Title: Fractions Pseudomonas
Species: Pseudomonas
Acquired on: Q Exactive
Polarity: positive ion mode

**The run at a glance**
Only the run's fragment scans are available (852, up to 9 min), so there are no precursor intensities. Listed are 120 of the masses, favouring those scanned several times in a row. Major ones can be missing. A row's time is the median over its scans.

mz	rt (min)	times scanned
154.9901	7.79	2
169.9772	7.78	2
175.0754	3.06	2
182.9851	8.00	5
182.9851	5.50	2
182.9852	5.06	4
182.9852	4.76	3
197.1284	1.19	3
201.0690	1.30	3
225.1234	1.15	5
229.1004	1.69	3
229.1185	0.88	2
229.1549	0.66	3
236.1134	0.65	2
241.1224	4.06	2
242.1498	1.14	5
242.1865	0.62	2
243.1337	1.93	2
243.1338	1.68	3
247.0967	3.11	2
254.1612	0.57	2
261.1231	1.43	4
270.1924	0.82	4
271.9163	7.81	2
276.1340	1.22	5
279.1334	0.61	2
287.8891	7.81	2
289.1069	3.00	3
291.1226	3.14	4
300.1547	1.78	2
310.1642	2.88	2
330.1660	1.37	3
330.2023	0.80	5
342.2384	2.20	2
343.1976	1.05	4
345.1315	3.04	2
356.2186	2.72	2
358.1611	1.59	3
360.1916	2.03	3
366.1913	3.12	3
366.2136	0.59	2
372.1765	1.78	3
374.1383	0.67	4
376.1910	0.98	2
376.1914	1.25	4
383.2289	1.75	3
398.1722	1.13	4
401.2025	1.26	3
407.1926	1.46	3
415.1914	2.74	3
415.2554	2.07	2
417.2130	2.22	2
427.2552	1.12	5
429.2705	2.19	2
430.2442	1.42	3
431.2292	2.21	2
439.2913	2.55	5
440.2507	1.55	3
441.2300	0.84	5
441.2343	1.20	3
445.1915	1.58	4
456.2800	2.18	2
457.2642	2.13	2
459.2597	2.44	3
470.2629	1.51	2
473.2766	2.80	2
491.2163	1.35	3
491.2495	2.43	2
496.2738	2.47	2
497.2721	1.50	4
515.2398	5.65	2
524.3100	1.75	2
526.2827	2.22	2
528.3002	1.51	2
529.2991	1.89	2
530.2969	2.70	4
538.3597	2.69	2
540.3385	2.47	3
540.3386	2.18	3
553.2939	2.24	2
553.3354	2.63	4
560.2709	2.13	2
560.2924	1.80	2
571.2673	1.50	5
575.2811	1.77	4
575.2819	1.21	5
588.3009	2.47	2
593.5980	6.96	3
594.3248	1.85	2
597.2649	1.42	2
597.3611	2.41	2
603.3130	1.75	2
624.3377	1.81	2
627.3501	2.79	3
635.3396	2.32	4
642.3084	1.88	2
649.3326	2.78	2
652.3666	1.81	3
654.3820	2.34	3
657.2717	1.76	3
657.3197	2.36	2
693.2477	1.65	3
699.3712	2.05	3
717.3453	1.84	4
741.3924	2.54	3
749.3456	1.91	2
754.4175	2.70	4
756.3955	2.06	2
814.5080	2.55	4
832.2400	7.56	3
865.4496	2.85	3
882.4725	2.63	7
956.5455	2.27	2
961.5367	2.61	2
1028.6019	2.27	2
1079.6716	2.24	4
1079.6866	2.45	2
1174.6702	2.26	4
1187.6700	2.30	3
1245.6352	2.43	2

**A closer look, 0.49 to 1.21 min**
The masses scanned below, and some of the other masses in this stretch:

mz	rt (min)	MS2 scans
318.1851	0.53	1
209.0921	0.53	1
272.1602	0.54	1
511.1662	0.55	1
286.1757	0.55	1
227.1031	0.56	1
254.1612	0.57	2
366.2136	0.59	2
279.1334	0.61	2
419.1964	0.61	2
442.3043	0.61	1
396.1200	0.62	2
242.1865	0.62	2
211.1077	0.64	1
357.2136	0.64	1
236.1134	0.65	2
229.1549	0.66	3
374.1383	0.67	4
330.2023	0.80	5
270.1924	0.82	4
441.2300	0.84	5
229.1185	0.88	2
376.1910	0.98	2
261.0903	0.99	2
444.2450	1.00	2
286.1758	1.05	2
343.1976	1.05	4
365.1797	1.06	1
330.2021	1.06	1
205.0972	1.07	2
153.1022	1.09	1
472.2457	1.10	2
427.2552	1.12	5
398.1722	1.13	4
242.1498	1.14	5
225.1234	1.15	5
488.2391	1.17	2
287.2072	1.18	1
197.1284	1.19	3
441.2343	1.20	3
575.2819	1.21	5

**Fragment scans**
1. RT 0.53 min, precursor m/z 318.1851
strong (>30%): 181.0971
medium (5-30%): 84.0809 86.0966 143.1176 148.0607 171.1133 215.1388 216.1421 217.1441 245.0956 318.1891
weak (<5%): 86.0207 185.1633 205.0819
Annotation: By mass alone: 86.0966 C5H12N+, 84.0809 C5H10N+. Often a marker: 86.0966 (leucine or isoleucine immonium); isomers are possible. Tentative formulas, best first: C14H28N3O3S+, score 0.28. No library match.

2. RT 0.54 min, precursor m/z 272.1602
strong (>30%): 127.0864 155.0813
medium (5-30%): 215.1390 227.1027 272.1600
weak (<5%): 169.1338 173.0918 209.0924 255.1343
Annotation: Likely Gly-Pro-Val, CC(C)C(NC(=O)C1CCCN1C(=O)CN)C(=O)O or a close isomer (C12H21N3O4, [M+H]+). Likely class: Polypeptides.
Annotated peaks:
  272.1600 precursor
  255.1343 C12H19N2O4+ (NH3 lost)
  227.1027 C10H15N2O4+ (C2H7N lost)
  215.1390 C10H19N2O3+ (C2H3NO lost)
  209.0924 C10H13N2O3+
  173.0918 C7H13N2O3+ (C5H9NO lost)
  169.1338 C9H17N2O+
  155.0813 C7H11N2O2+
  127.0864 C6H11N2O+

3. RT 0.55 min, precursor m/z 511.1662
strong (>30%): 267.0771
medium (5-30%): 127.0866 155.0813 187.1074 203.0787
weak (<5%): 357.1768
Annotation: Best ion formula, uncertain: C20H32N4NaO6S2+. Likely class: Carboxylic acids and derivatives.
Annotated peaks:
  203.0787 C9H12N2NaO2+
  187.1074 C8H15N2O3+
  155.0813 C7H11N2O2+
  127.0866 C6H11N2O+

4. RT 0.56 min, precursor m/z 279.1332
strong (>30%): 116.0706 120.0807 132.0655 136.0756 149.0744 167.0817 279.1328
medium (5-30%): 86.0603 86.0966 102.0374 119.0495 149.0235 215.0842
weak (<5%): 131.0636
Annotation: [M+H]+ of C14H18N2O4; a weak lead is tyrosyl-proline, NC(Cc1ccc(O)cc1)C(=O)N1CCCC1C(=O)O or something close to it. Likely class: Carboxylic acids and derivatives.
Candidates for C14H18N2O4 [M+H]+, with the chance of each:
  tyrosyl-proline, NC(Cc1ccc(O)cc1)C(=O)N1CCCC1C(=O)O (31%)
  NC(Cc1ccccc1)C(=O)N1CC(O)CC1C(=O)O (12%)
  other (57%)
Annotated peaks:
  279.1328 precursor
  167.0817 C8H11N2O2+
  149.0235 C8H5O3+
  136.0756 C8H10NO+
  132.0655 C5H10NO3+
  120.0807 C8H10N+
  119.0495 C8H7O+
  116.0706 C5H10NO2+
  86.0966 C5H12N+
  86.0603 C4H8NO+

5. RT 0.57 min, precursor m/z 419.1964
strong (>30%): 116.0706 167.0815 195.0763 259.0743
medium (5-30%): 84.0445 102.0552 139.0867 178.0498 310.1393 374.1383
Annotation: Mass differences fit C2H7N to 374.1383. Tentative formulas, best first: C25H27N2O4+, score 0.75. If right, neutral C25H26N2O4, [M+H]+. If C25H27N2O4+: assigned product ions: 374.1383 C23H20NO4+, 259.0743 C18H11O2+, 195.0763 C9H11N2O3+, 178.0498 C9H8NO3+, 167.0815 C8H11N2O2+, 139.0867 C7H11N2O+, 116.0706 C5H10NO2+, 102.0552 C4H8NO2+, 84.0445 C4H6NO+. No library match.

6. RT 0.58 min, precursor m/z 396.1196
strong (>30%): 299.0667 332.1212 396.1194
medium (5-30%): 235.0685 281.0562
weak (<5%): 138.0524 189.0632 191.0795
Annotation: Ion C15H23N3NaO6S+, likely [M+Na]+ of C15H23N3O6S; structure open.
Candidates for C15H23N3O6S [M+Na]+, with the chance of each:
  CS(=O)CCC(NC(=O)C1CCC(=O)N1)C(=O)N1CCCC1C(=O)O (in silico) (21%)
  other (79%)
Annotated peaks:
  396.1194 precursor
  332.1212 C14H19N3NaO5+ (CH4OS lost)
  299.0667 C10H16N2NaO5S+ (C5H7NO lost)
  281.0562 C10H14N2NaO4S+
  235.0685 C9H12N2NaO4+
  191.0795 C8H12N2NaO2+
  189.0632 C8H10N2NaO2+
  138.0524 C5H9NNaO2+

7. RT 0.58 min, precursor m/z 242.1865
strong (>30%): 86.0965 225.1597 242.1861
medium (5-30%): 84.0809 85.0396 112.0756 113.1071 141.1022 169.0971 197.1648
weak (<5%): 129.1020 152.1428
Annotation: Ion C12H24N3O2+, likely [M+H]+ of C12H23N3O2; structure open.
Candidates for C12H23N3O2 [M+H]+, with the chance of each:
  3-(4-aminobutyl)-6-(2-methylpropyl)piperazine-2,5-dione, CC(C)CC1NC(=O)C(CCCCN)NC1=O (40%)
  3-(4-aminobutyl)-6-[(2S)-butan-2-yl]piperazine-2,5-dione, CCC(C)C1NC(=O)C(CCCCN)NC1=O (in silico) (10%)
  other (50%)
Annotated peaks:
  242.1861 precursor
  225.1597 C12H21N2O2+ (NH3 lost)
  197.1648 C11H21N2O+ (CH3NO lost)
  169.0971 C8H13N2O2+ (C4H11N lost)
  152.1428 C10H18N+ (C2H6N2O2 lost)
  141.1022 C7H13N2O+
  129.1020 C6H13N2O+
  113.1071 C6H13N2+
  112.0756 C6H10NO+
  86.0965 C5H12N+
  85.0396 C3H5N2O+
  84.0809 C5H10N+

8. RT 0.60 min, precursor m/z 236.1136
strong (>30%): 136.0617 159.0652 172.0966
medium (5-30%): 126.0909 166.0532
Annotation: Ion formula C9H18NO6+; adduct and structure open. A better scan would help confirm this.
Annotated peaks:
  172.0966 C8H14NO3+ (CH2O2 + H2O lost)
  159.0652 C7H11O4+ (C2H7NO2 lost)

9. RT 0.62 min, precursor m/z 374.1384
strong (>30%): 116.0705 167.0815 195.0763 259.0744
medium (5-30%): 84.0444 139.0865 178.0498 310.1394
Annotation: Appears at about the same time as scan 6, and together they fit one molecule, C15H23N3O6S, as [M+Na]+ there and [M+H]+ here. That would make the ion C15H24N3O6S+.
Candidates, with the chance of each:
  CS(=O)CCC(NC(=O)C1CCC(=O)N1)C(=O)N1CCCC1C(=O)O as [M+H]+ (in silico) (13%)
  CS(=O)CCC(NC(=O)C(N)CCC(=O)O)C(=O)N1CCCC1C(=O)O as [M+H-H2O]+ (in silico) (6%)
  other (81%)
Annotated peaks:
  310.1394 C14H20N3O5+ (CH4OS lost)
  259.0744 C10H15N2O4S+
  195.0763 C9H11N2O3+
  178.0498 C9H8NO3+
  167.0815 C8H11N2O2+
  139.0865 C7H11N2O+
  116.0705 C5H10NO2+
  84.0444 C4H6NO+

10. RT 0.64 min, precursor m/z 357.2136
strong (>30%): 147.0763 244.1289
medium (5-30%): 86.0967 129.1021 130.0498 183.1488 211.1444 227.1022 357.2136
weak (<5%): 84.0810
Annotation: [M+H]+ of C16H28N4O5; a weak lead is Ile-Pro-Gln, CCC(C)C(N)C(=O)N1CCCC1C(=O)NC(CCC(N)=O)C(=O)O or something close to it.
Candidates for C16H28N4O5 [M+H]+, with the chance of each:
  Ile-Pro-Gln, CCC(C)C(N)C(=O)N1CCCC1C(=O)NC(CCC(N)=O)C(=O)O (38%)
  Leu-Pro-Gln, CC(C)CC(N)C(=O)N1CCCC1C(=O)NC(CCC(N)=O)C(=O)O (20%)
  other (42%)
Annotated peaks:
  357.2136 precursor
  244.1289 C10H18N3O4+
  227.1022 C10H15N2O4+
  211.1444 C11H19N2O2+
  183.1488 C10H19N2O+
  147.0763 C5H11N2O3+
  130.0498 C5H8NO3+
  129.1021 C6H13N2O+
  86.0967 C5H12N+
  84.0810 C5H10N+

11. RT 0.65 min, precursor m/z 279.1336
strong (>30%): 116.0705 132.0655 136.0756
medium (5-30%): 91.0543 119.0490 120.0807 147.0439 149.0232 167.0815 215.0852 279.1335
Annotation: Ion C14H19N2O4+, likely [M+H]+ of C14H18N2O4; structure open. Likely class: Carboxylic acids and derivatives.
Candidates for C14H18N2O4 [M+H]+, with the chance of each:
  tyrosyl-proline, NC(Cc1ccc(O)cc1)C(=O)N1CCCC1C(=O)O (13%)
  NC(Cc1ccccc1)C(=O)N1CC(O)CC1C(=O)O (11%)
  other (76%)
Annotated peaks:
  279.1335 precursor
  167.0815 C8H11N2O2+
  149.0232 C8H5O3+
  147.0439 C9H7O2+
  136.0756 C8H10NO+
  132.0655 C5H10NO3+
  120.0807 C8H10N+
  119.0490 C8H7O+
  116.0705 C5H10NO2+
  91.0543 C7H7+

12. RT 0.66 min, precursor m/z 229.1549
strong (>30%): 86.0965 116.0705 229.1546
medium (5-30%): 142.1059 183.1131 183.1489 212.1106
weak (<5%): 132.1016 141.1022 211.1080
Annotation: Ion formula C11H21N2O3+; adduct and structure open. Likely class: Carboxylic acids and derivatives. Possibly formed in the source.
Annotated peaks:
  229.1546 precursor
  183.1489 C10H19N2O+ (CH2O2 lost)
  183.1131 C9H15N2O2+ (C2H6O lost)
  141.1022 C7H13N2O+ (C4H8O2 lost)
  132.1016 C6H14NO2+ (C5H7NO lost)
  116.0705 C5H10NO2+
  86.0965 C5H12N+

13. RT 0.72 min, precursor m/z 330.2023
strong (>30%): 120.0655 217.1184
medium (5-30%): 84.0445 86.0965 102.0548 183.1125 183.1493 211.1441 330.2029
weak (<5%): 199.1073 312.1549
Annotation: [M+H]+ of C15H27N3O5; a weak lead is Ile-Pro-Thr, CCC(C)C(N)C(=O)N1CCCC1C(=O)NC(C(=O)O)C(C)O or something close to it.
Candidates for C15H27N3O5 [M+H]+, with the chance of each:
  Ile-Pro-Thr, CCC(C)C(N)C(=O)N1CCCC1C(=O)NC(C(=O)O)C(C)O (23%)
  Leu-Pro-Thr, CC(C)CC(N)C(=O)N1CCCC1C(=O)NC(C(=O)O)C(C)O (9%)
  other (68%)
Annotated peaks:
  330.2029 precursor
  217.1184 C9H17N2O4+
  211.1441 C11H19N2O2+
  199.1073 C9H15N2O3+
  183.1493 C10H19N2O+
  183.1125 C9H15N2O2+
  120.0655 C4H10NO3+
  102.0548 C4H8NO2+
  86.0965 C5H12N+
  84.0445 C4H6NO+

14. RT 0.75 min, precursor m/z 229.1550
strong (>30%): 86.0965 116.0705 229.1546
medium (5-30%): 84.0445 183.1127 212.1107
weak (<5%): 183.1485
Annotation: Ion C11H21N2O3+, likely [M+H]+ of C11H20N2O3; structure open. Likely class: Carboxylic acids and derivatives.
Candidates for C11H20N2O3 [M+H]+, with the chance of each:
  Leucylproline, CC(C)CC(N)C(=O)N1CCCC1C(=O)O (5%)
  Pro-ile, CCC(C)C(NC(=O)C1CCCN1)C(=O)O (4%)
  H-Ile-Pro-OH, CCC(C)C(N)C(=O)N1CCCC1C(=O)O (4%)
  other (87%)
Annotated peaks:
  229.1546 precursor
  183.1485 C10H19N2O+ (CH2O2 lost)
  183.1127 C9H15N2O2+ (C2H6O lost)
  116.0705 C5H10NO2+
  86.0965 C5H12N+
  84.0445 C4H6NO+

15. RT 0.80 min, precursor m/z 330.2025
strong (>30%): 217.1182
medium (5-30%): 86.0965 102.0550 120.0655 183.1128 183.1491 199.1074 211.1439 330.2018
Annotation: Ion C15H28N3O5+, likely [M+H]+ of C15H27N3O5; structure open. Likely class: Carboxylic acids and derivatives.
Annotated peaks:
  330.2018 precursor
  217.1182 C9H17N2O4+
  211.1439 C11H19N2O2+
  199.1074 C9H15N2O3+
  183.1491 C10H19N2O+
  183.1128 C9H15N2O2+
  120.0655 C4H10NO3+
  102.0550 C4H8NO2+
  86.0965 C5H12N+

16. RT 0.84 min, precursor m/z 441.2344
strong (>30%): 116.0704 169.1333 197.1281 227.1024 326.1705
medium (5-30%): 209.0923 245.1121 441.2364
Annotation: Ion C20H33N4O7+, likely [M+H]+ of C20H32N4O7; structure open. Likely class: Polypeptides.
Candidates for C20H32N4O7 [M+H]+, with the chance of each:
  CC(C)C(NC(=O)C1CCCN1)C(=O)NC(CCC(=O)O)C(=O)N1CCCC1C(=O)O (in silico) (22%)
  other (78%)
Annotated peaks:
  441.2364 precursor
  326.1705 C15H24N3O5+
  245.1121 C10H17N2O5+
  227.1024 C10H15N2O4+
  209.0923 C10H13N2O3+
  197.1281 C10H17N2O2+
  169.1333 C9H17N2O+
  116.0704 C5H10NO2+

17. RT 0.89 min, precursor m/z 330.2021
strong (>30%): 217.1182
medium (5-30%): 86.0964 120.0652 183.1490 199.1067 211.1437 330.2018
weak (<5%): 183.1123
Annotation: Ion formula C15H28N3O5+; adduct and structure open. Likely class: Carboxylic acids and derivatives.
Annotated peaks:
  330.2018 precursor
  217.1182 C9H17N2O4+
  211.1437 C11H19N2O2+
  199.1067 C9H15N2O3+
  183.1490 C10H19N2O+
  183.1123 C9H15N2O2+
  120.0652 C4H10NO3+
  86.0964 C5H12N+

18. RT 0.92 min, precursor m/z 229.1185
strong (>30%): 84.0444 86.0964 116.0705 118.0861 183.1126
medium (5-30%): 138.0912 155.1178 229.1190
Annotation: [M+H]+ of C10H16N2O4. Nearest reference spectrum Pyroglutamylvaline, CC(C)C(NC(=O)C1CCC(=O)N1)C(=O)O; the fit is partial, so an isomer is as likely. Belongs to Carboxylic acids and derivatives.
Annotated peaks:
  229.1190 precursor
  183.1126 C9H15N2O2+ (CH2O2 lost)
  155.1178 C8H15N2O+ (C2H2O3 lost)
  138.0912 C8H12NO+ (C2H5NO3 lost)
  118.0861 C5H12NO2+
  116.0705 C5H10NO2+
  86.0964 C5H12N+
  84.0444 C4H6NO+

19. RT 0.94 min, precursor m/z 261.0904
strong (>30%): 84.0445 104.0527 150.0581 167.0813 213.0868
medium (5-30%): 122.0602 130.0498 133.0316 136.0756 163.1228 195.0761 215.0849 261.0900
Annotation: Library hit: PyroGlu-Met; C10H16N2O4S; [M+H]+; CSCCC(NC(=O)C1CCC(=O)N1)C(=O)O. Belongs to Organic acids and derivatives / Carboxylic acids and derivatives.
Annotated peaks:
  261.0900 precursor
  215.0849 C9H15N2O2S+ (CH2O2 lost)
  213.0868 C9H13N2O4+ (CH4S lost)
  195.0761 C9H11N2O3+
  167.0813 C8H11N2O2+ (C2H6O2S lost)
  150.0581 C5H12NO2S+ (piece *NC(CCSC)C(=O)O)
  133.0316 C5H9O2S+ (piece *C(CCSC)C(=O)O)
  130.0498 C5H8NO3+
  122.0602 C7H8NO+
  104.0527 C4H10NS+
  84.0445 C4H6NO+ (piece *C1CCC(=O)N1)

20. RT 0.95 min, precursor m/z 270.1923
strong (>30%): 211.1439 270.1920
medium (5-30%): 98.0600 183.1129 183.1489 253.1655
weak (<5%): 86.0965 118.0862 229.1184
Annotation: [M+H]+ of C12H23N5O2; a weak lead is cyclo(L-Leu-Arg), CC(C)CC1NC(=O)C(CCCNC(=N)N)NC1=O or something close to it. Likely class: Carboxylic acids and derivatives.
Candidates for C12H23N5O2 [M+H]+, with the chance of each:
  cyclo(L-Leu-Arg), CC(C)CC1NC(=O)C(CCCNC(=N)N)NC1=O (42%)
  CCC(C)C1NC(=O)C(CCCNC(=N)N)NC1=O (in silico) (8%)
  other (50%)
Annotated peaks:
  270.1920 precursor
  253.1655 C12H21N4O2+ (NH3 lost)
  211.1439 C11H19N2O2+ (CH5N3 lost)
  183.1489 C10H19N2O+ (C2H5N3O lost)
  183.1129 C9H15N2O2+ (C3H9N3 lost)
  118.0862 C5H12NO2+
  98.0600 C5H8NO+
  86.0965 C5H12N+

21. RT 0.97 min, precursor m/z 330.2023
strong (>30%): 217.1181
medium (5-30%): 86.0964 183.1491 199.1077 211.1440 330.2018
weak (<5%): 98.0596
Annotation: Ion formula C15H28N3O5+; adduct and structure open. Likely class: Carboxylic acids and derivatives.
Annotated peaks:
  330.2018 precursor
  217.1181 C9H17N2O4+
  211.1440 C11H19N2O2+
  199.1077 C9H15N2O3+
  183.1491 C10H19N2O+
  98.0596 C5H8NO+
  86.0964 C5H12N+

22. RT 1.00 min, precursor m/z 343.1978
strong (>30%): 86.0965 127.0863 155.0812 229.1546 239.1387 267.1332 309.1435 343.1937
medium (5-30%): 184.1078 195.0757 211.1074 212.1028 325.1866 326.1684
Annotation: Best ion formula, uncertain: C15H27N4O5+.
Annotated peaks:
  343.1937 precursor
  325.1866 C15H25N4O4+ (H2O lost)
  267.1332 C13H19N2O4+ (C2H8N2O lost)
  239.1387 C12H19N2O3+
  229.1546 C11H21N2O3+
  212.1028 C9H14N3O3+
  211.1074 C10H15N2O3+
  195.0757 C9H11N2O3+
  184.1078 C8H14N3O2+
  155.0812 C7H11N2O2+
  127.0863 C6H11N2O+
  86.0965 C5H12N+

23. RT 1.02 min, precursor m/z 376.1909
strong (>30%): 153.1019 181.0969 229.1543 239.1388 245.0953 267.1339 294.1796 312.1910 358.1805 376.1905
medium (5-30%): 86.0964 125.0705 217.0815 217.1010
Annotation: Ion C16H30N3O5S+, likely [M+H]+ of C16H29N3O5S; structure open.
Annotated peaks:
  376.1905 precursor
  358.1805 C16H28N3O4S+ (H2O lost)
  312.1910 C15H26N3O4+ (CH4OS lost)
  294.1796 C15H24N3O3+
  267.1339 C13H19N2O4+
  245.0953 C10H17N2O3S+
  239.1388 C12H19N2O3+
  229.1543 C11H21N2O3+
  217.1010 C9H17N2O2S+
  217.0815 C8H13N2O5+
  181.0969 C9H13N2O2+
  153.1019 C8H13N2O+
  125.0705 C6H9N2O+
  86.0964 C5H12N+

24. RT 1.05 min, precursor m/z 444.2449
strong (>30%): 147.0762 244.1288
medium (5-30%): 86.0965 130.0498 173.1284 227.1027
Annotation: Ion C19H34N5O7+, likely [M+H]+ of C19H33N5O7; structure open.
Candidates for C19H33N5O7 [M+H]+, with the chance of each:
  CCC(C)C(NC(=O)C(N)CO)C(=O)N1CCCC1C(=O)NC(CCC(N)=O)C(=O)O (in silico) (13%)
  CC(C)CC(NC(=O)C(N)CO)C(=O)N1CCCC1C(=O)NC(CCC(N)=O)C(=O)O (in silico) (6%)
  other (81%)
Annotated peaks:
  244.1288 C10H18N3O4+
  227.1027 C10H15N2O4+
  173.1284 C8H17N2O2+
  147.0762 C5H11N2O3+
  130.0498 C5H8NO3+
  86.0965 C5H12N+

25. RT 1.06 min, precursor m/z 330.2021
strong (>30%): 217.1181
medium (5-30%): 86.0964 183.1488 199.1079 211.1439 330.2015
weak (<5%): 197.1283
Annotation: Ion formula C15H28N3O5+; adduct and structure open. Likely class: Carboxylic acids and derivatives.
Annotated peaks:
  330.2015 precursor
  217.1181 C9H17N2O4+
  211.1439 C11H19N2O2+
  199.1079 C9H15N2O3+
  197.1283 C10H17N2O2+
  183.1488 C10H19N2O+
  86.0964 C5H12N+

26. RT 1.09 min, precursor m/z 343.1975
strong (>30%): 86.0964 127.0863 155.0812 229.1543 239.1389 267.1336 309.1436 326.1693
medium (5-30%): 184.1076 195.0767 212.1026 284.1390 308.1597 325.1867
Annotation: Best ion formula, uncertain: C15H27N4O5+.
Annotated peaks:
  326.1693 C15H24N3O5+ (NH3 lost)
  325.1867 C15H25N4O4+ (H2O lost)
  308.1597 C15H22N3O4+ (H2O + NH3 lost)
  267.1336 C13H19N2O4+ (C2H8N2O lost)
  239.1389 C12H19N2O3+
  229.1543 C11H21N2O3+
  212.1026 C9H14N3O3+
  195.0767 C9H11N2O3+
  184.1076 C8H14N3O2+
  155.0812 C7H11N2O2+
  127.0863 C6H11N2O+
  86.0964 C5H12N+

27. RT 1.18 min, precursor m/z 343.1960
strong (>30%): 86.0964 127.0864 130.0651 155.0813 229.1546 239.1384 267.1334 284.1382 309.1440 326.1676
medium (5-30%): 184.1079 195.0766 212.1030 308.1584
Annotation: Mass differences fit H2O + NH3 to 308.1584. By mass alone: 155.0813 C7H11N2O2+, 130.0651 C9H8N+, 127.0864 C6H11N2O+, 86.0964 C5H12N+. Often a marker: 130.0651 (indole methylene), 86.0964 (leucine or isoleucine immonium); isomers are possible. No confident formula. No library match.

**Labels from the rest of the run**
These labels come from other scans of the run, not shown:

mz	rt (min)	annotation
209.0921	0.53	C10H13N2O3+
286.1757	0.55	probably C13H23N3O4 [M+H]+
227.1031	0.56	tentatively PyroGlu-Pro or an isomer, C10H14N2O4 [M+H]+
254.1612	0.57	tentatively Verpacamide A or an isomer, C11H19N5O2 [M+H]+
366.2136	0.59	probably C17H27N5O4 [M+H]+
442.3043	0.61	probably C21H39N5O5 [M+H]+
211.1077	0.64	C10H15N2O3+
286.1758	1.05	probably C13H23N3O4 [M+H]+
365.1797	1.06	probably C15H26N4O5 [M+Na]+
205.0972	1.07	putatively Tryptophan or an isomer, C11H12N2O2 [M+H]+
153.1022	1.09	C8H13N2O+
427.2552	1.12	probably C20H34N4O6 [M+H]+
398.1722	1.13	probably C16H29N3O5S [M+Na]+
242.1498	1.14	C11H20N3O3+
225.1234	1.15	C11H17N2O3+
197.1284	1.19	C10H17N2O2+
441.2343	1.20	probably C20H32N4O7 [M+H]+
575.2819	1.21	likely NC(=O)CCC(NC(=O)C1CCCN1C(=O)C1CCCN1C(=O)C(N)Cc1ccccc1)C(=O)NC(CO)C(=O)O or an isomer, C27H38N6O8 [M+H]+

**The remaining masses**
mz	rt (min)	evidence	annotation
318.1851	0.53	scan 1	unknown
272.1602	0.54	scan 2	likely Gly-Pro-Val or an isomer, C12H21N3O4 [M+H]+
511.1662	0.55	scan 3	tentatively C20H32N4NaO6S2+
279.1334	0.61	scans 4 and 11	tentatively tyrosyl-proline or an isomer, C14H18N2O4 [M+H]+
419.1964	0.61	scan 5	unknown
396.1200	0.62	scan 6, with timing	probably [M+Na]+ of the molecule that gives 374.1383 (C15H23N3O6S)
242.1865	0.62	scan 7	probably C12H23N3O2 [M+H]+
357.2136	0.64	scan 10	tentatively Ile-Pro-Gln or an isomer, C16H28N4O5 [M+H]+
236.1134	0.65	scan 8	probably C9H18NO6+
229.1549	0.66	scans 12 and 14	probably C11H20N2O3 [M+H]+
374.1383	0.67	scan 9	probably C15H23N3O6S [M+H]+
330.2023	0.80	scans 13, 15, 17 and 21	tentatively Ile-Pro-Thr or an isomer, C15H27N3O5 [M+H]+
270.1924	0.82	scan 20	tentatively cyclo(L-Leu-Arg) or an isomer, C12H23N5O2 [M+H]+
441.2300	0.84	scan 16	probably C20H32N4O7 [M+H]+
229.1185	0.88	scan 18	tentatively Pyroglutamylvaline or an isomer, C10H16N2O4 [M+H]+
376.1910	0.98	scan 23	probably C16H29N3O5S [M+H]+
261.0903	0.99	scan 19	putatively PyroGlu-Met, C10H16N2O4S [M+H]+
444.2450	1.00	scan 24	probably C19H33N5O7 [M+H]+
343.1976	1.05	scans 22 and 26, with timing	probably [M+H]+ of the molecule that gives 365.1797 (C15H26N4O5)
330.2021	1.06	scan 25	C15H28N3O5+
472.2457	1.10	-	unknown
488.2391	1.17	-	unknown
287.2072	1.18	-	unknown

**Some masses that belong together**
- At 0.67 min, 2 masses probably come from one molecule, C15H23N3O6S: 374.1383 [M+H]+ and 396.1200 [M+Na]+.
- At 1.06 min, 2 masses probably come from one molecule, C15H26N4O5: 365.1797 [M+Na]+ and 343.1976 [M+H]+.